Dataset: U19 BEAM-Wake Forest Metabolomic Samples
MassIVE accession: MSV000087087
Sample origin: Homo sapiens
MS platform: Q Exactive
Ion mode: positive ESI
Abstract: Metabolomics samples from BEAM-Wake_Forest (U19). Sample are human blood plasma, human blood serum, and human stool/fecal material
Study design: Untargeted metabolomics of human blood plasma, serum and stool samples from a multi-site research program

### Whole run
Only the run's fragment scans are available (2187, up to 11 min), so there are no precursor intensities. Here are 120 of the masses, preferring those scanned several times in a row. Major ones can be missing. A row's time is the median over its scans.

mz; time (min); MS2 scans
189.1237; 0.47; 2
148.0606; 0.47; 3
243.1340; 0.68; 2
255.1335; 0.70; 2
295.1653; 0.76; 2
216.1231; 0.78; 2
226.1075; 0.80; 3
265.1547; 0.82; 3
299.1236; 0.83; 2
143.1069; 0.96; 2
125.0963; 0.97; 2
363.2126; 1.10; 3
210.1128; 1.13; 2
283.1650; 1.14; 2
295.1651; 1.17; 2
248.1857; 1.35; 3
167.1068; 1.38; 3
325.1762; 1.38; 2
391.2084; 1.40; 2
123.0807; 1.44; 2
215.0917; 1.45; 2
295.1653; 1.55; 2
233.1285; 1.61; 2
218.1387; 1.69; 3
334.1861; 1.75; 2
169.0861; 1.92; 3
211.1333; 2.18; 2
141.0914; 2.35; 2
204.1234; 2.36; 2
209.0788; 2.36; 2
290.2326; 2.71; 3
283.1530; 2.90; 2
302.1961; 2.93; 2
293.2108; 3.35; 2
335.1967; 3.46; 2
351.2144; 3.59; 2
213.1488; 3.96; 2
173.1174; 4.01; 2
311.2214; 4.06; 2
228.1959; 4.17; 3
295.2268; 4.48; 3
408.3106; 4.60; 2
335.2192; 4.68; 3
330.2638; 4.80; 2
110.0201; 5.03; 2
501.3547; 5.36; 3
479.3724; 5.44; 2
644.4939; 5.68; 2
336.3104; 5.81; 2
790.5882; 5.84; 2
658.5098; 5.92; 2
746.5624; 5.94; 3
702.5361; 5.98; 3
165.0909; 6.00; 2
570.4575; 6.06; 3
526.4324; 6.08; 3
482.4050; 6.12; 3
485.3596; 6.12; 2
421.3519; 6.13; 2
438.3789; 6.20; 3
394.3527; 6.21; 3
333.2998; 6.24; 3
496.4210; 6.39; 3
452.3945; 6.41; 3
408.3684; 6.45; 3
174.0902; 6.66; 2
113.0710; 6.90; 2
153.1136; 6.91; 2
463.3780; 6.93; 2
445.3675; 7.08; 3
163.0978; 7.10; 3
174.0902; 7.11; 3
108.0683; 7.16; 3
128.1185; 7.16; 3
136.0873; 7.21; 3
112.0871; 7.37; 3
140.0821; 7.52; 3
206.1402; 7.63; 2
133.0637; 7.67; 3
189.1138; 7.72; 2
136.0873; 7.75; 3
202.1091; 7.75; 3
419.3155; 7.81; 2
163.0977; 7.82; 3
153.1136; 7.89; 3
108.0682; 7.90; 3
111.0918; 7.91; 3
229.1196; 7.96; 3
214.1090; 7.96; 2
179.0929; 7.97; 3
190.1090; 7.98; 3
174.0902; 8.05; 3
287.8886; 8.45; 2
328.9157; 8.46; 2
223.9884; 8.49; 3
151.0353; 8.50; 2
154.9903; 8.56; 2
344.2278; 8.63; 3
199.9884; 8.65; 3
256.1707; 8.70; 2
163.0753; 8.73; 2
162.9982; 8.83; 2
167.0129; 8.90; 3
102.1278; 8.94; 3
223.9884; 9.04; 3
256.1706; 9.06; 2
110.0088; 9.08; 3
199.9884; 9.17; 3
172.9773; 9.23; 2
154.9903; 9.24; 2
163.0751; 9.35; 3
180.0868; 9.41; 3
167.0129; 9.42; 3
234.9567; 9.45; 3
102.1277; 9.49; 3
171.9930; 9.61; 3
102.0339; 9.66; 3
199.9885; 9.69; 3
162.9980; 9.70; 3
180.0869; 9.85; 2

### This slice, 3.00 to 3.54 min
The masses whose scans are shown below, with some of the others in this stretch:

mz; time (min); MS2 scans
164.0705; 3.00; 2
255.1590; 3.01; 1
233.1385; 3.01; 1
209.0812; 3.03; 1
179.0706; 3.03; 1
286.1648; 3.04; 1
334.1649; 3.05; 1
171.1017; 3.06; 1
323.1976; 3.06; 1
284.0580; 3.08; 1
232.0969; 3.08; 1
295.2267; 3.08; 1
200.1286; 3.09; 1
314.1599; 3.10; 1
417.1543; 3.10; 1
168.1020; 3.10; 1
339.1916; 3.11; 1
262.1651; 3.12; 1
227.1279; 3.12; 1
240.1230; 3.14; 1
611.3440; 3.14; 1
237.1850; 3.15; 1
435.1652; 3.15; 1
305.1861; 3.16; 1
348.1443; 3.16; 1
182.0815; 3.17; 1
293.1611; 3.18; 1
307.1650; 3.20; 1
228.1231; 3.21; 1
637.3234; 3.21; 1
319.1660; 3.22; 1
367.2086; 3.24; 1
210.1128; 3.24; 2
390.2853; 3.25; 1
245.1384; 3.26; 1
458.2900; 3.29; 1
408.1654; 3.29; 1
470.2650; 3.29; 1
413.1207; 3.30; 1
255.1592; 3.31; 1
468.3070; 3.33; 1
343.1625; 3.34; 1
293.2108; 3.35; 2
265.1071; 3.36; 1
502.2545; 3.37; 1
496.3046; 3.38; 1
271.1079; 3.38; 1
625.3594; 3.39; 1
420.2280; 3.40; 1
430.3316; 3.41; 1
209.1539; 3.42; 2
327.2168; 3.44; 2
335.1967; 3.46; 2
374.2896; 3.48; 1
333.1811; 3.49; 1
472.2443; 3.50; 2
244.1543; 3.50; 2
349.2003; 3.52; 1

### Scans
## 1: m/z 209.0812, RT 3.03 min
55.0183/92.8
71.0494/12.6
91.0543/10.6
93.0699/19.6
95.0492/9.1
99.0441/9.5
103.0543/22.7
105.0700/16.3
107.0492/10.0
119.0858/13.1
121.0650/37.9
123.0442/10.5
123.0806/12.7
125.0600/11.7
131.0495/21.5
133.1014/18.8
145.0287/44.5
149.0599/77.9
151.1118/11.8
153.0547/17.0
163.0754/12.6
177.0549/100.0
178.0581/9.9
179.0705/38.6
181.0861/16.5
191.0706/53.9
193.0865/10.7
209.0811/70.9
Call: [M+H]+ of C11H12O4. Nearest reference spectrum Sinapaldehyde, COc1cc(C=CC=O)cc(OC)c1O; the fit is partial, so an isomer is as likely.
Fragment ions:
  m/z 209.0811 C11H13O4+ precursor
  m/z 191.0706 C11H11O3+ loss of H2O
  m/z 177.0549 C10H9O3+ loss of CH4O
  m/z 153.0547 C8H9O3+ loss of C3H4O
  m/z 149.0599 C9H9O2+ loss of C2H4O2
  m/z 145.0287 C9H5O2+
  m/z 131.0495 C9H7O+ loss of C2H6O3
  m/z 121.0650 C8H9O+ loss of C3H4O3
  m/z 107.0492 C7H7O+
  m/z 103.0543 C8H7+
  m/z 93.0699 C7H9+
  m/z 91.0543 C7H7+
  m/z 55.0183 C3H3O+

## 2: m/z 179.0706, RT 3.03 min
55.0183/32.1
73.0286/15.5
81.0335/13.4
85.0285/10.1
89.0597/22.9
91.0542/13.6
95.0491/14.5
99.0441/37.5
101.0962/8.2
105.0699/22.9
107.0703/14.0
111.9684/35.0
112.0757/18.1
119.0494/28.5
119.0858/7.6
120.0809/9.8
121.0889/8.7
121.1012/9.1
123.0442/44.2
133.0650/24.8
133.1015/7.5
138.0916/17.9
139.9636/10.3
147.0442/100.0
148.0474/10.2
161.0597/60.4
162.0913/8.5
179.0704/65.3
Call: Composition C10H11O3+; not identified further. Estimated probability 1.00.
Fragment ions:
  m/z 179.0704 C10H11O3+ precursor
  m/z 161.0597 C10H9O2+ loss of H2O
  m/z 147.0442 C9H7O2+ loss of CH4O
  m/z 133.0650 C9H9O+ loss of CH2O2
  m/z 123.0442 C7H7O2+ loss of C3H4O
  m/z 119.0494 C8H7O+ loss of C2H4O2
  m/z 105.0699 C8H9+ loss of C2H2O3
  m/z 99.0441 C5H7O2+ loss of C5H4O
  m/z 95.0491 C6H7O+ loss of C4H4O2
  m/z 91.0542 C7H7+ loss of C3H4O3
  m/z 85.0285 C4H5O2+ loss of C6H6O
  m/z 81.0335 C5H5O+ loss of C5H6O2
  m/z 73.0286 C3H5O2+
  m/z 55.0183 C3H3O+

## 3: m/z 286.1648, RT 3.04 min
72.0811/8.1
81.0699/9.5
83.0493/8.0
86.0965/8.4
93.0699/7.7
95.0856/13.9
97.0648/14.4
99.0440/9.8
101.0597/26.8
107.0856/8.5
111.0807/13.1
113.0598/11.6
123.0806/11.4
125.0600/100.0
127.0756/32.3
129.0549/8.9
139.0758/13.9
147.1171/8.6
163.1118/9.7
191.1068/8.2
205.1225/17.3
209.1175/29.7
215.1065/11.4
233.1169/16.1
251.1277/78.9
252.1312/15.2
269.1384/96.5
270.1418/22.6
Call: Composition C14H24NO5+; not identified further. Estimated probability 1.00.
Fragment ions:
  m/z 269.1384 C14H21O5+ loss of NH3
  m/z 251.1277 C14H19O4+ loss of H2O + NH3
  m/z 233.1169 C14H17O3+ loss of 2 H2O + NH3
  m/z 215.1065 C14H15O2+
  m/z 209.1175 C12H17O3+ loss of C2H7NO2
  m/z 205.1225 C13H17O2+
  m/z 191.1068 C12H15O2+
  m/z 163.1118 C11H15O+
  m/z 147.1171 C11H15+
  m/z 139.0758 C8H11O2+
  m/z 129.0549 C6H9O3+
  m/z 127.0756 C7H11O2+
  m/z 125.0600 C7H9O2+
  m/z 123.0806 C8H11O+
  m/z 113.0598 C6H9O2+
  m/z 111.0807 C7H11O+
  m/z 107.0856 C8H11+
  m/z 101.0597 C5H9O2+
  m/z 99.0440 C5H7O2+
  m/z 97.0648 C6H9O+
  m/z 95.0856 C7H11+
  m/z 93.0699 C7H9+
  m/z 83.0493 C5H7O+
  m/z 81.0699 C6H9+

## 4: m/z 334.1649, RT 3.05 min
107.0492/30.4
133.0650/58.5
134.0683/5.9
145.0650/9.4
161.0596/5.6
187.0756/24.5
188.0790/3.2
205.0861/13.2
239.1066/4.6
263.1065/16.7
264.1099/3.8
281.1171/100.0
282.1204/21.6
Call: C18H24NO5+; most likely C18H20O5 as [M+NH4]+. No structure assigned. Estimated probability 0.98.
Fragment ions:
  m/z 281.1171 C18H17O3+ loss of 2 H2O + NH3
  m/z 263.1065 C18H15O2+
  m/z 239.1066 C16H15O2+
  m/z 205.0861 C12H13O3+
  m/z 187.0756 C12H11O2+
  m/z 161.0596 C10H9O2+
  m/z 145.0650 C10H9O+
  m/z 133.0650 C9H9O+
  m/z 107.0492 C7H7O+

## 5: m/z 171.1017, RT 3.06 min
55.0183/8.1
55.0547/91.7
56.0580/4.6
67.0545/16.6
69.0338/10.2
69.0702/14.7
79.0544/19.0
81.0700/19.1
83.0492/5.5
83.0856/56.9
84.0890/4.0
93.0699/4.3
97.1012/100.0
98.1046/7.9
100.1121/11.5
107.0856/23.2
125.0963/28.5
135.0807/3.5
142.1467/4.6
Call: Composition C9H15O3+; not identified further. Estimated probability 1.00.
Fragment ions:
  m/z 125.0963 C8H13O+ loss of CH2O2
  m/z 107.0856 C8H11+ loss of CH2O2 + H2O
  m/z 97.1012 C7H13+ loss of C2H2O3
  m/z 93.0699 C7H9+ loss of C2H6O3
  m/z 83.0856 C6H11+ loss of C3H4O3
  m/z 83.0492 C5H7O+ loss of C4H8O2
  m/z 81.0700 C6H9+ loss of C3H6O3
  m/z 79.0544 C6H7+ loss of C3H8O3
  m/z 69.0702 C5H9+
  m/z 69.0338 C4H5O+
  m/z 67.0545 C5H7+
  m/z 55.0547 C4H7+
  m/z 55.0183 C3H3O+

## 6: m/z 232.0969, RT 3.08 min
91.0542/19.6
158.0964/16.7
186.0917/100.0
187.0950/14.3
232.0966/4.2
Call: C13H14NO3+; most likely C13H13NO3 as [M+H]+. No structure assigned. Estimated probability 0.89.
Fragment ions:
  m/z 232.0966 C13H14NO3+ precursor
  m/z 186.0917 C12H12NO+ loss of CH2O2
  m/z 158.0964 C11H12N+ loss of C2H2O3
  m/z 91.0542 C7H7+

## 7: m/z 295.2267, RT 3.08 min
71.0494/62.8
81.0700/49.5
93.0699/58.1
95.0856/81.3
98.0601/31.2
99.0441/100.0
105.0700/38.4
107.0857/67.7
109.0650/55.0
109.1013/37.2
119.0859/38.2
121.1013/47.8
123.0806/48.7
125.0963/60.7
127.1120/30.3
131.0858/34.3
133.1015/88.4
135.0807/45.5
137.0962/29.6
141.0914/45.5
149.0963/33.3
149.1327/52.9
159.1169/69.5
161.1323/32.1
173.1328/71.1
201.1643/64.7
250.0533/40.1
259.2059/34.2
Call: C18H31O3+; most likely C18H30O3 as [M+H]+. No structure assigned. Estimated probability 0.92.
Fragment ions:
  m/z 259.2059 C18H27O+ loss of 2 H2O
  m/z 201.1643 C15H21+
  m/z 161.1323 C12H17+
  m/z 159.1169 C12H15+
  m/z 149.1327 C11H17+
  m/z 149.0963 C10H13O+
  m/z 141.0914 C8H13O2+
  m/z 137.0962 C9H13O+
  m/z 135.0807 C9H11O+
  m/z 133.1015 C10H13+
  m/z 131.0858 C10H11+
  m/z 127.1120 C8H15O+
  m/z 125.0963 C8H13O+
  m/z 123.0806 C8H11O+
  m/z 121.1013 C9H13+
  m/z 119.0859 C9H11+
  m/z 109.1013 C8H13+
  m/z 109.0650 C7H9O+
  m/z 107.0857 C8H11+
  m/z 105.0700 C8H9+
  m/z 99.0441 C5H7O2+
  m/z 95.0856 C7H11+
  m/z 93.0699 C7H9+
  m/z 81.0700 C6H9+
  m/z 71.0494 C4H7O+

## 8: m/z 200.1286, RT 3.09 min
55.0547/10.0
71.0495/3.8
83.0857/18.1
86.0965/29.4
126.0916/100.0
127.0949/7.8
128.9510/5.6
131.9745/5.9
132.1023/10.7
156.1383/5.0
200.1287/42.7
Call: Composition C10H18NO3+; not identified further. Estimated probability 0.97.
Fragment ions:
  m/z 200.1287 C10H18NO3+ precursor
  m/z 156.1383 C9H18NO+ loss of CO2
  m/z 132.1023 C6H14NO2+ loss of C4H4O
  m/z 126.0916 C7H12NO+ loss of C3H6O2
  m/z 86.0965 C5H12N+
  m/z 83.0857 C6H11+
  m/z 55.0547 C4H7+

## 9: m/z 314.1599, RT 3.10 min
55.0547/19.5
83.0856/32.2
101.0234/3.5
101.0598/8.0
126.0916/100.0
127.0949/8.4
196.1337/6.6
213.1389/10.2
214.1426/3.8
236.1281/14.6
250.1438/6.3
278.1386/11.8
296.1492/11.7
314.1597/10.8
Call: Composition C15H24NO6+; not identified further. Estimated probability 0.97. Class: Carboxylic acids and derivatives.
Fragment ions:
  m/z 314.1597 C15H24NO6+ precursor
  m/z 296.1492 C15H22NO5+ loss of H2O
  m/z 278.1386 C15H20NO4+ loss of 2 H2O
  m/z 250.1438 C14H20NO3+ loss of CH2O2 + H2O
  m/z 236.1281 C13H18NO3+ loss of C2H6O3
  m/z 196.1337 C11H18NO2+
  m/z 126.0916 C7H12NO+
  m/z 101.0598 C5H9O2+
  m/z 83.0856 C6H11+
  m/z 55.0547 C4H7+

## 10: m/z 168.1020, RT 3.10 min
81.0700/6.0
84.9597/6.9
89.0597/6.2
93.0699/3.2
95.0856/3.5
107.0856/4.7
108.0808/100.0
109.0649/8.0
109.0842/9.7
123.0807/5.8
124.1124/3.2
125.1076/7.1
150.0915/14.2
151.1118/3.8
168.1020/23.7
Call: Composition C9H14NO2+; not identified further. Estimated probability 1.00.
Fragment ions:
  m/z 168.1020 C9H14NO2+ precursor
  m/z 150.0915 C9H12NO+ loss of H2O
  m/z 123.0807 C8H11O+ loss of CH3NO
  m/z 109.0649 C7H9O+ loss of C2H5NO
  m/z 108.0808 C7H10N+ loss of C2H4O2
  m/z 107.0856 C8H11+ loss of CH3NO2
  m/z 81.0700 C6H9+ loss of C3H5NO2

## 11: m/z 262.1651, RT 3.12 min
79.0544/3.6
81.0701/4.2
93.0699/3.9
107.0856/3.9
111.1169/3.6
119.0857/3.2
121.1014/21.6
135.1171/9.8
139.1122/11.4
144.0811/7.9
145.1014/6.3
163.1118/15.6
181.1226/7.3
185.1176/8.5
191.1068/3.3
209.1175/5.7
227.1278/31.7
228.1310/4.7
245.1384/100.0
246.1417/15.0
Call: Composition C12H24NO5+; not identified further. Estimated probability 1.00.
Fragment ions:
  m/z 245.1384 C12H21O5+ loss of NH3
  m/z 227.1278 C12H19O4+ loss of H2O + NH3
  m/z 209.1175 C12H17O3+ loss of 2 H2O + NH3
  m/z 185.1176 C10H17O3+ loss of C2H7NO2
  m/z 181.1226 C11H17O2+
  m/z 163.1118 C11H15O+
  m/z 145.1014 C11H13+
  m/z 139.1122 C9H15O+
  m/z 135.1171 C10H15+
  m/z 121.1014 C9H13+
  m/z 81.0701 C6H9+

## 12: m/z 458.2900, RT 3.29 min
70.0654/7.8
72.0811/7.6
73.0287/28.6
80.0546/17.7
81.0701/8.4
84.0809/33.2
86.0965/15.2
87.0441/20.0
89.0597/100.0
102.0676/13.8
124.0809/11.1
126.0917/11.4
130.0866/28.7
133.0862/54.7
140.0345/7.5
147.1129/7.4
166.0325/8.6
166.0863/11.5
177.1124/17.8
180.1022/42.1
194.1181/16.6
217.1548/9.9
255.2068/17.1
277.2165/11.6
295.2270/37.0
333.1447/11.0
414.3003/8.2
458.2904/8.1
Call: Tentative composition C27H40NO5+. Estimated probability 0.69.
Fragment ions:
  m/z 458.2904 C27H40NO5+ precursor
  m/z 414.3003 C26H40NO3+ loss of CO2
  m/z 295.2270 C18H31O3+
  m/z 277.2165 C18H29O2+
  m/z 194.1181 C11H16NO2+
  m/z 180.1022 C10H14NO2+
  m/z 166.0863 C9H12NO2+
  m/z 140.0345 C6H6NO3+
  m/z 130.0866 C6H12NO2+
  m/z 126.0917 C7H12NO+
  m/z 87.0441 C4H7O2+
  m/z 86.0965 C5H12N+
  m/z 84.0809 C5H10N+
  m/z 81.0701 C6H9+
  m/z 73.0287 C3H5O2+
  m/z 72.0811 C4H10N+
  m/z 70.0654 C4H8N+

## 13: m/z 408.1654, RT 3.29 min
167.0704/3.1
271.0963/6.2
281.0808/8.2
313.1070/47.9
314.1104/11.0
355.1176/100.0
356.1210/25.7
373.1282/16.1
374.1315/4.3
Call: [M+NH4]+ of C20H22O8; best candidate, uncertain: COc1cc(CCC(=O)O)cc(-c2cc(CCC(=O)O)cc(OC)c2O)c1O. Estimated probability 0.64.
Structure candidates for C20H22O8 [M+NH4]+, most likely first:
  COc1cc(CCC(=O)O)cc(-c2cc(CCC(=O)O)cc(OC)c2O)c1O, p=0.64
  something else, p=0.36
Fragment ions:
  m/z 373.1282 C20H21O7+ loss of H2O + NH3
  m/z 355.1176 C20H19O6+ loss of 2 H2O + NH3
  m/z 313.1070 C18H17O5+
  m/z 281.0808 C17H13O4+
  m/z 271.0963 C16H15O4+

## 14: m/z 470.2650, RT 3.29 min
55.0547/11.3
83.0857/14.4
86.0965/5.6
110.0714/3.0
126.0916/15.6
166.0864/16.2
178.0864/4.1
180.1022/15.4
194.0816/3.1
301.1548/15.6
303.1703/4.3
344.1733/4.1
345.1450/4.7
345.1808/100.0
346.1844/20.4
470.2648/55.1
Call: Tentative composition C26H36N3O5+. May be an in-source fragment. Estimated probability 0.83.
Fragment ions:
  m/z 470.2648 C26H36N3O5+ precursor
  m/z 345.1808 C19H25N2O4+
  m/z 345.1450 C18H21N2O5+
  m/z 303.1703 C17H23N2O3+
  m/z 301.1548 C17H21N2O3+
  m/z 180.1022 C10H14NO2+
  m/z 178.0864 C10H12NO2+
  m/z 166.0864 C9H12NO2+
  m/z 126.0916 C7H12NO+
  m/z 86.0965 C5H12N+
  m/z 83.0857 C6H11+
  m/z 55.0547 C4H7+

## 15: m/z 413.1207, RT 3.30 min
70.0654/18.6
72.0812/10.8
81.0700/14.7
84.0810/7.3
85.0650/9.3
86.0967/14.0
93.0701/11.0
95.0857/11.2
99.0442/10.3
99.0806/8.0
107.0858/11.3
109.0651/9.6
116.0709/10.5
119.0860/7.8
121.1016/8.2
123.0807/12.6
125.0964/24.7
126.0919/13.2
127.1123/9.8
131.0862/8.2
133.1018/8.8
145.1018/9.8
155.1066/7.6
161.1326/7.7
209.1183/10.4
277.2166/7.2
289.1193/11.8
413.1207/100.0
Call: Elutes with scan 13, and together they fit one molecule, C20H22O8, as [M+NH4]+ there and [M+Na]+ here. From this scan alone: By mass alone: 161.1326 C12H17+, 155.1066 C9H15O2+, 145.1018 C11H13+, 133.1018 C10H13+, 127.1123 C8H15O+, 126.0919 C7H12NO+, 125.0964 C8H13O+, 123.0807 C8H11O+, 121.1016 C9H13+, 119.0860 C9H11+, 116.0709 C5H10NO2+, 109.0651 C7H9O+, 107.0858 C8H11+, 99.0806 C6H11O+, 99.0442 C5H7O2+, 95.0857 C7H11+, 93.0701 C7H9+, 86.0967 C5H12N+, 85.0650 C5H9O+, 84.0810 C5H10N+, 81.0700 C6H9+, 72.0812 C4H10N+, 70.0654 C4H8N+. Possible markers: 86.0967 (leucine or isoleucine immonium), 84.0810 (lysine or pipecolate immonium), 70.0654 (proline immonium).

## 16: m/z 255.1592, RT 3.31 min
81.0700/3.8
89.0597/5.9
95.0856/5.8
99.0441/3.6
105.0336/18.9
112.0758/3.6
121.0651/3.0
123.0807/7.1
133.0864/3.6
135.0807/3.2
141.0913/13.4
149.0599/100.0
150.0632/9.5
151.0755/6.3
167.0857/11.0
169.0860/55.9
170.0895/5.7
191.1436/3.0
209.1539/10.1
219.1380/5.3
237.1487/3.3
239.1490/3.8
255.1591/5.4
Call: C14H23O4+; most likely C14H22O4 as [M+H]+. No structure assigned. Estimated probability 0.93.
Fragment ions:
  m/z 255.1591 C14H23O4+ precursor
  m/z 219.1380 C14H19O2+ loss of 2 H2O
  m/z 209.1539 C13H21O2+ loss of CH2O2
  m/z 169.0860 C9H13O3+ loss of C5H10O
  m/z 167.0857 C13H11+
  m/z 151.0755 C9H11O2+
  m/z 141.0913 C8H13O2+
  m/z 123.0807 C8H11O+
  m/z 105.0336 C7H5O+
  m/z 95.0856 C7H11+

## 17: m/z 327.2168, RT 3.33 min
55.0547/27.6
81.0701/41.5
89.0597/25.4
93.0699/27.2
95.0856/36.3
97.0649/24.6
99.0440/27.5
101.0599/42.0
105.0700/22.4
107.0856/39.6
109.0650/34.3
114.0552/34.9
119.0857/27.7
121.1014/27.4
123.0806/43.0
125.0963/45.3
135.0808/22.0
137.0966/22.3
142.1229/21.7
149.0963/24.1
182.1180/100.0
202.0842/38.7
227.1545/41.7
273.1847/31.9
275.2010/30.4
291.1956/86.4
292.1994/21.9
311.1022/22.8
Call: C18H31O5+; most likely C18H30O5 as [M+H]+. No structure assigned. This scan alone may not settle the call. Estimated probability 0.75.
Fragment ions:
  m/z 291.1956 C18H27O3+ loss of 2 H2O
  m/z 273.1847 C18H25O2+ loss of 3 H2O
  m/z 149.0963 C10H13O+
  m/z 137.0966 C9H13O+
  m/z 135.0808 C9H11O+
  m/z 125.0963 C8H13O+
  m/z 123.0806 C8H11O+
  m/z 121.1014 C9H13+
  m/z 119.0857 C9H11+
  m/z 109.0650 C7H9O+
  m/z 107.0856 C8H11+
  m/z 105.0700 C8H9+
  m/z 101.0599 C5H9O2+
  m/z 99.0440 C5H7O2+
  m/z 97.0649 C6H9O+
  m/z 95.0856 C7H11+
  m/z 93.0699 C7H9+
  m/z 81.0701 C6H9+
  m/z 55.0547 C4H7+

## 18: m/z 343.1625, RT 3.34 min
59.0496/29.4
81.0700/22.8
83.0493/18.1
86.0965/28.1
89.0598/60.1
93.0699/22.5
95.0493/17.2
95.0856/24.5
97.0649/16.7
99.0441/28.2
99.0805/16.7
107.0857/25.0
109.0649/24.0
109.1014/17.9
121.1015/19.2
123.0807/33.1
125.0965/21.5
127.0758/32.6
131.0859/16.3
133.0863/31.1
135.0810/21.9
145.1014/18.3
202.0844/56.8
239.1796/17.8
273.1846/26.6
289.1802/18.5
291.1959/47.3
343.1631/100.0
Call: C17H24N2NaO4+; most likely C17H24N2O4 as [M+Na]+. No structure assigned. Another ion of the same compound would help confirm this. Estimated probability 0.84.
Fragment ions:
  m/z 343.1631 C17H24N2NaO4+ precursor
  m/z 202.0844 C10H13NNaO2+
  m/z 145.1014 C11H13+
  m/z 135.0810 C9H11O+
  m/z 131.0859 C10H11+
  m/z 127.0758 C7H11O2+
  m/z 125.0965 C8H13O+
  m/z 123.0807 C8H11O+
  m/z 121.1015 C9H13+
  m/z 109.1014 C8H13+
  m/z 109.0649 C7H9O+
  m/z 107.0857 C8H11+
  m/z 99.0805 C6H11O+
  m/z 99.0441 C5H7O2+
  m/z 97.0649 C6H9O+
  m/z 95.0856 C7H11+
  m/z 95.0493 C6H7O+
  m/z 93.0699 C7H9+
  m/z 86.0965 C5H12N+
  m/z 83.0493 C5H7O+
  m/z 81.0700 C6H9+
  m/z 59.0496 C3H7O+

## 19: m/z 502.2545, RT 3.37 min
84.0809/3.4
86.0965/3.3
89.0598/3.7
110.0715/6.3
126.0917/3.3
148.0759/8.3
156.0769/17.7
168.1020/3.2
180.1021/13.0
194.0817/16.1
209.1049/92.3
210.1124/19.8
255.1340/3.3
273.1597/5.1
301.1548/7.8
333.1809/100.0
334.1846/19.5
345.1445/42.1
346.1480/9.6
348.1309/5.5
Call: C26H36N3O7+; most likely C26H35N3O7 as [M+H]+. No structure assigned. This scan alone may not settle the call. Estimated probability 0.72.
Fragment ions:
  m/z 345.1445 C18H21N2O5+
  m/z 333.1809 C18H25N2O4+
  m/z 301.1548 C17H21N2O3+
  m/z 273.1597 C16H21N2O2+
  m/z 210.1124 C11H16NO3+
  m/z 209.1049 C11H15NO3+•
  m/z 194.0817 C10H12NO3+
  m/z 180.1021 C10H14NO2+
  m/z 156.0769 C6H10N3O2+
  m/z 148.0759 C9H10NO+
  m/z 110.0715 C5H8N3+

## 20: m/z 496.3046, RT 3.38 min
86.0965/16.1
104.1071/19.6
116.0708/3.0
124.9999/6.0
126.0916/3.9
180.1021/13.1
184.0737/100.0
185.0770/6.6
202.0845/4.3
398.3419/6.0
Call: C23H47NO8P+; most likely C23H46NO8P as [M+H]+. No structure assigned. Estimated probability 0.90.
Fragment ions:
  m/z 202.0845 C5H17NO5P+
  m/z 184.0737 C5H15NO4P+
  m/z 180.1021 C10H14NO2+
  m/z 124.9999 C2H6O4P+
  m/z 104.1071 C5H14NO+
  m/z 86.0965 C5H12N+

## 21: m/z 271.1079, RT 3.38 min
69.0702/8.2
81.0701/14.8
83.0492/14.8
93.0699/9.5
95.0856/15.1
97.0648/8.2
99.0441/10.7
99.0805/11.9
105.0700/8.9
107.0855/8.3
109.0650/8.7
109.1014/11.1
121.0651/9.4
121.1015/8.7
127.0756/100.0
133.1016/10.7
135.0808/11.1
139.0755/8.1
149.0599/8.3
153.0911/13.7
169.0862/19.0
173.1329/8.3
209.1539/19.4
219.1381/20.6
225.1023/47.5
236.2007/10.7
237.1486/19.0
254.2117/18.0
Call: Tentative formulas, best first: C15H15N2O3+, score 0.88. If right, neutral C15H14N2O3, [M+H]+. Assuming C15H15N2O3+: assigned ions: 225.1023 C14H13N2O+, 149.0599 C9H9O2+, 139.0755 C8H11O2+, 135.0808 C9H11O+, 127.0756 C7H11O2+, 121.0651 C8H9O+, 109.0650 C7H9O+, 107.0855 C8H11+, 105.0700 C8H9+, 99.0441 C5H7O2+, 97.0648 C6H9O+, 95.0856 C7H11+, 93.0699 C7H9+, 83.0492 C5H7O+, 81.0701 C6H9+, 69.0702 C5H9+. Precursor loses CH2O2 to 225.1023.

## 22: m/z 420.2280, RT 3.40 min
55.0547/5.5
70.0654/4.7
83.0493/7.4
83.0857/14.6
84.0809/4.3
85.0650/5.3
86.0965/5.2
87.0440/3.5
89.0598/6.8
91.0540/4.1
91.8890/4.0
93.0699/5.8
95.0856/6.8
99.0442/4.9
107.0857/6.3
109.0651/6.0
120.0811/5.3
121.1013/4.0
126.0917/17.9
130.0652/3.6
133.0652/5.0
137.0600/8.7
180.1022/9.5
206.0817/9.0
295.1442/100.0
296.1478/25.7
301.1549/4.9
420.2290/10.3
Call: Tentative composition C25H30N3O3+. This scan alone may not settle the call. Estimated probability 0.69.
Fragment ions:
  m/z 420.2290 C25H30N3O3+ precursor
  m/z 301.1549 C17H21N2O3+
  m/z 295.1442 C18H19N2O2+
  m/z 206.0817 C11H12NO3+
  m/z 180.1022 C10H14NO2+
  m/z 137.0600 C8H9O2+
  m/z 133.0652 C9H9O+
  m/z 126.0917 C7H12NO+
  m/z 120.0811 C8H10N+
  m/z 109.0651 C7H9O+
  m/z 107.0857 C8H11+
  m/z 99.0442 C5H7O2+
  m/z 95.0856 C7H11+
  m/z 93.0699 C7H9+
  m/z 91.0540 C7H7+
  m/z 86.0965 C5H12N+
  m/z 85.0650 C5H9O+
  m/z 84.0809 C5H10N+
  m/z 83.0857 C6H11+
  m/z 83.0493 C5H7O+
  m/z 70.0654 C4H8N+
  m/z 55.0547 C4H7+

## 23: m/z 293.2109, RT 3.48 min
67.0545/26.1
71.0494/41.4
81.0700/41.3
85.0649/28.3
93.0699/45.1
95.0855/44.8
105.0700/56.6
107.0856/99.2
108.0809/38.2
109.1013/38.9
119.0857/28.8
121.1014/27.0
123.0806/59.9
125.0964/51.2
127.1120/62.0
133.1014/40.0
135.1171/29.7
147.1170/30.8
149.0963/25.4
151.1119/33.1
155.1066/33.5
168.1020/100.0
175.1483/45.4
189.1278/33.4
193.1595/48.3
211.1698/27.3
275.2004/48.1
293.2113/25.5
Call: Composition C18H29O3+; not identified further. Estimated probability 1.00.
Fragment ions:
  m/z 293.2113 C18H29O3+ precursor
  m/z 275.2004 C18H27O2+ loss of H2O
  m/z 211.1698 C13H23O2+ loss of C5H6O
  m/z 193.1595 C13H21O+
  m/z 189.1278 C13H17O+
  m/z 175.1483 C13H19+
  m/z 155.1066 C9H15O2+
  m/z 151.1119 C10H15O+
  m/z 149.0963 C10H13O+
  m/z 147.1170 C11H15+
  m/z 135.1171 C10H15+
  m/z 133.1014 C10H13+
  m/z 127.1120 C8H15O+
  m/z 125.0964 C8H13O+
  m/z 123.0806 C8H11O+
  m/z 121.1014 C9H13+
  m/z 119.0857 C9H11+
  m/z 109.1013 C8H13+
  m/z 107.0856 C8H11+
  m/z 105.0700 C8H9+
  m/z 95.0855 C7H11+
  m/z 93.0699 C7H9+
  m/z 85.0649 C5H9O+
  m/z 81.0700 C6H9+
  m/z 71.0494 C4H7O+
  m/z 67.0545 C5H7+

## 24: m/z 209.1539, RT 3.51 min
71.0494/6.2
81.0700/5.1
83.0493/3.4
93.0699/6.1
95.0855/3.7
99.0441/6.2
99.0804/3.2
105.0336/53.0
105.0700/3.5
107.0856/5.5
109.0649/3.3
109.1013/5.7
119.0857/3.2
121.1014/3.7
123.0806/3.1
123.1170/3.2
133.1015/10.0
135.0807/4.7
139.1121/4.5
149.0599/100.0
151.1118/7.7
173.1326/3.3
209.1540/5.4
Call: C13H21O2+; most likely C13H20O2 as [M+H]+. No structure assigned. Much of the strong signal is not assigned to this ion.

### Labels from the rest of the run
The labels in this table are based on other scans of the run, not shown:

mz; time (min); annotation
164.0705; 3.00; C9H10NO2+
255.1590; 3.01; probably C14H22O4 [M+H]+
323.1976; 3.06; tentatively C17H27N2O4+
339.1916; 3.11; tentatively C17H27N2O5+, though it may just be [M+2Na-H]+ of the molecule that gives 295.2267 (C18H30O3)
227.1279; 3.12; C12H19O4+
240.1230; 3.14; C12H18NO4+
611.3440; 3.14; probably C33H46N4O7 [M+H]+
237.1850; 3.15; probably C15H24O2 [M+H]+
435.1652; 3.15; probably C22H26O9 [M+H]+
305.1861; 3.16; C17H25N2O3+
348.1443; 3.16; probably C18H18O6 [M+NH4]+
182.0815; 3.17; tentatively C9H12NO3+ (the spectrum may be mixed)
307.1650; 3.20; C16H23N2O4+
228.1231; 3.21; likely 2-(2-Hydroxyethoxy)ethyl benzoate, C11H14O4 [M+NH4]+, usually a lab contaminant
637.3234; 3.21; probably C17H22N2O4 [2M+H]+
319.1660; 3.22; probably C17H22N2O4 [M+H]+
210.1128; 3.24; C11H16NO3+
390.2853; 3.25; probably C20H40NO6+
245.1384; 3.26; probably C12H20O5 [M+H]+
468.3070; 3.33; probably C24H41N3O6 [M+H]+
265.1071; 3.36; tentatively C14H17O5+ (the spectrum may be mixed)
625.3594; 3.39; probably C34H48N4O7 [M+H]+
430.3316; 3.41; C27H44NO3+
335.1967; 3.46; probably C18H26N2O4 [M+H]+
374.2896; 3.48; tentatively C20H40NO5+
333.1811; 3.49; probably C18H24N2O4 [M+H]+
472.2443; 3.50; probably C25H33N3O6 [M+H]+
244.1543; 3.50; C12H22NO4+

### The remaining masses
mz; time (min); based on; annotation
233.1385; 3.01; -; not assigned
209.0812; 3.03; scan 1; tentatively Sinapaldehyde or an isomer, C11H12O4 [M+H]+
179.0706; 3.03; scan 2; C10H11O3+
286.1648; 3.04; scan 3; C14H24NO5+
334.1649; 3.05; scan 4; probably C18H20O5 [M+NH4]+
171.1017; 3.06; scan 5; C9H15O3+
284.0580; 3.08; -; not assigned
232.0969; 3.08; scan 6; probably C13H13NO3 [M+H]+
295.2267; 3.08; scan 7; probably C18H30O3 [M+H]+
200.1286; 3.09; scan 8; C10H18NO3+
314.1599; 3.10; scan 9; C15H24NO6+
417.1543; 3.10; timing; probably [M+H-H2O]+ of the molecule that gives 435.1652 (C22H26O9)
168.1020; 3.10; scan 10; C9H14NO2+
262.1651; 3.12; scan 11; C12H24NO5+
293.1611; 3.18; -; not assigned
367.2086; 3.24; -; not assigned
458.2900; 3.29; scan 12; tentatively C27H40NO5+
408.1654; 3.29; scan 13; tentatively COc1cc(CCC(=O)O)cc(-c2cc(CCC(=O)O)cc(OC)c2O)c1O, C20H22O8 [M+NH4]+
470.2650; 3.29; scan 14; tentatively C26H36N3O5+
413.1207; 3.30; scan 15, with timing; probably [M+Na]+ of the molecule that gives 408.1654 (C20H22O8)
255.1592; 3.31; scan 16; probably C14H22O4 [M+H]+
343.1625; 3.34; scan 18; probably C17H24N2O4 [M+Na]+
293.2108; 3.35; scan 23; C18H29O3+
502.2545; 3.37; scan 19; probably C26H35N3O7 [M+H]+
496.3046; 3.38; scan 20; probably C23H46NO8P [M+H]+
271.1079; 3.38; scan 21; not assigned
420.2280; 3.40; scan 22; tentatively C25H30N3O3+
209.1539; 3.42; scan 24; probably C13H20O2 [M+H]+ (the spectrum may be mixed)
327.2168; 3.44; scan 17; probably C18H30O5 [M+H]+
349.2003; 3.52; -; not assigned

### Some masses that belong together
- At 3.15 min, 2 masses probably come from one molecule, C22H26O9: 435.1652 [M+H]+ and 417.1543 [M+H-H2O]+.
- At 3.29 min, 2 masses probably come from one molecule, tentatively COc1cc(CCC(=O)O)cc(-c2cc(CCC(=O)O)cc(OC)c2O)c1O (C20H22O8): 408.1654 [M+NH4]+ and 413.1207 [M+Na]+.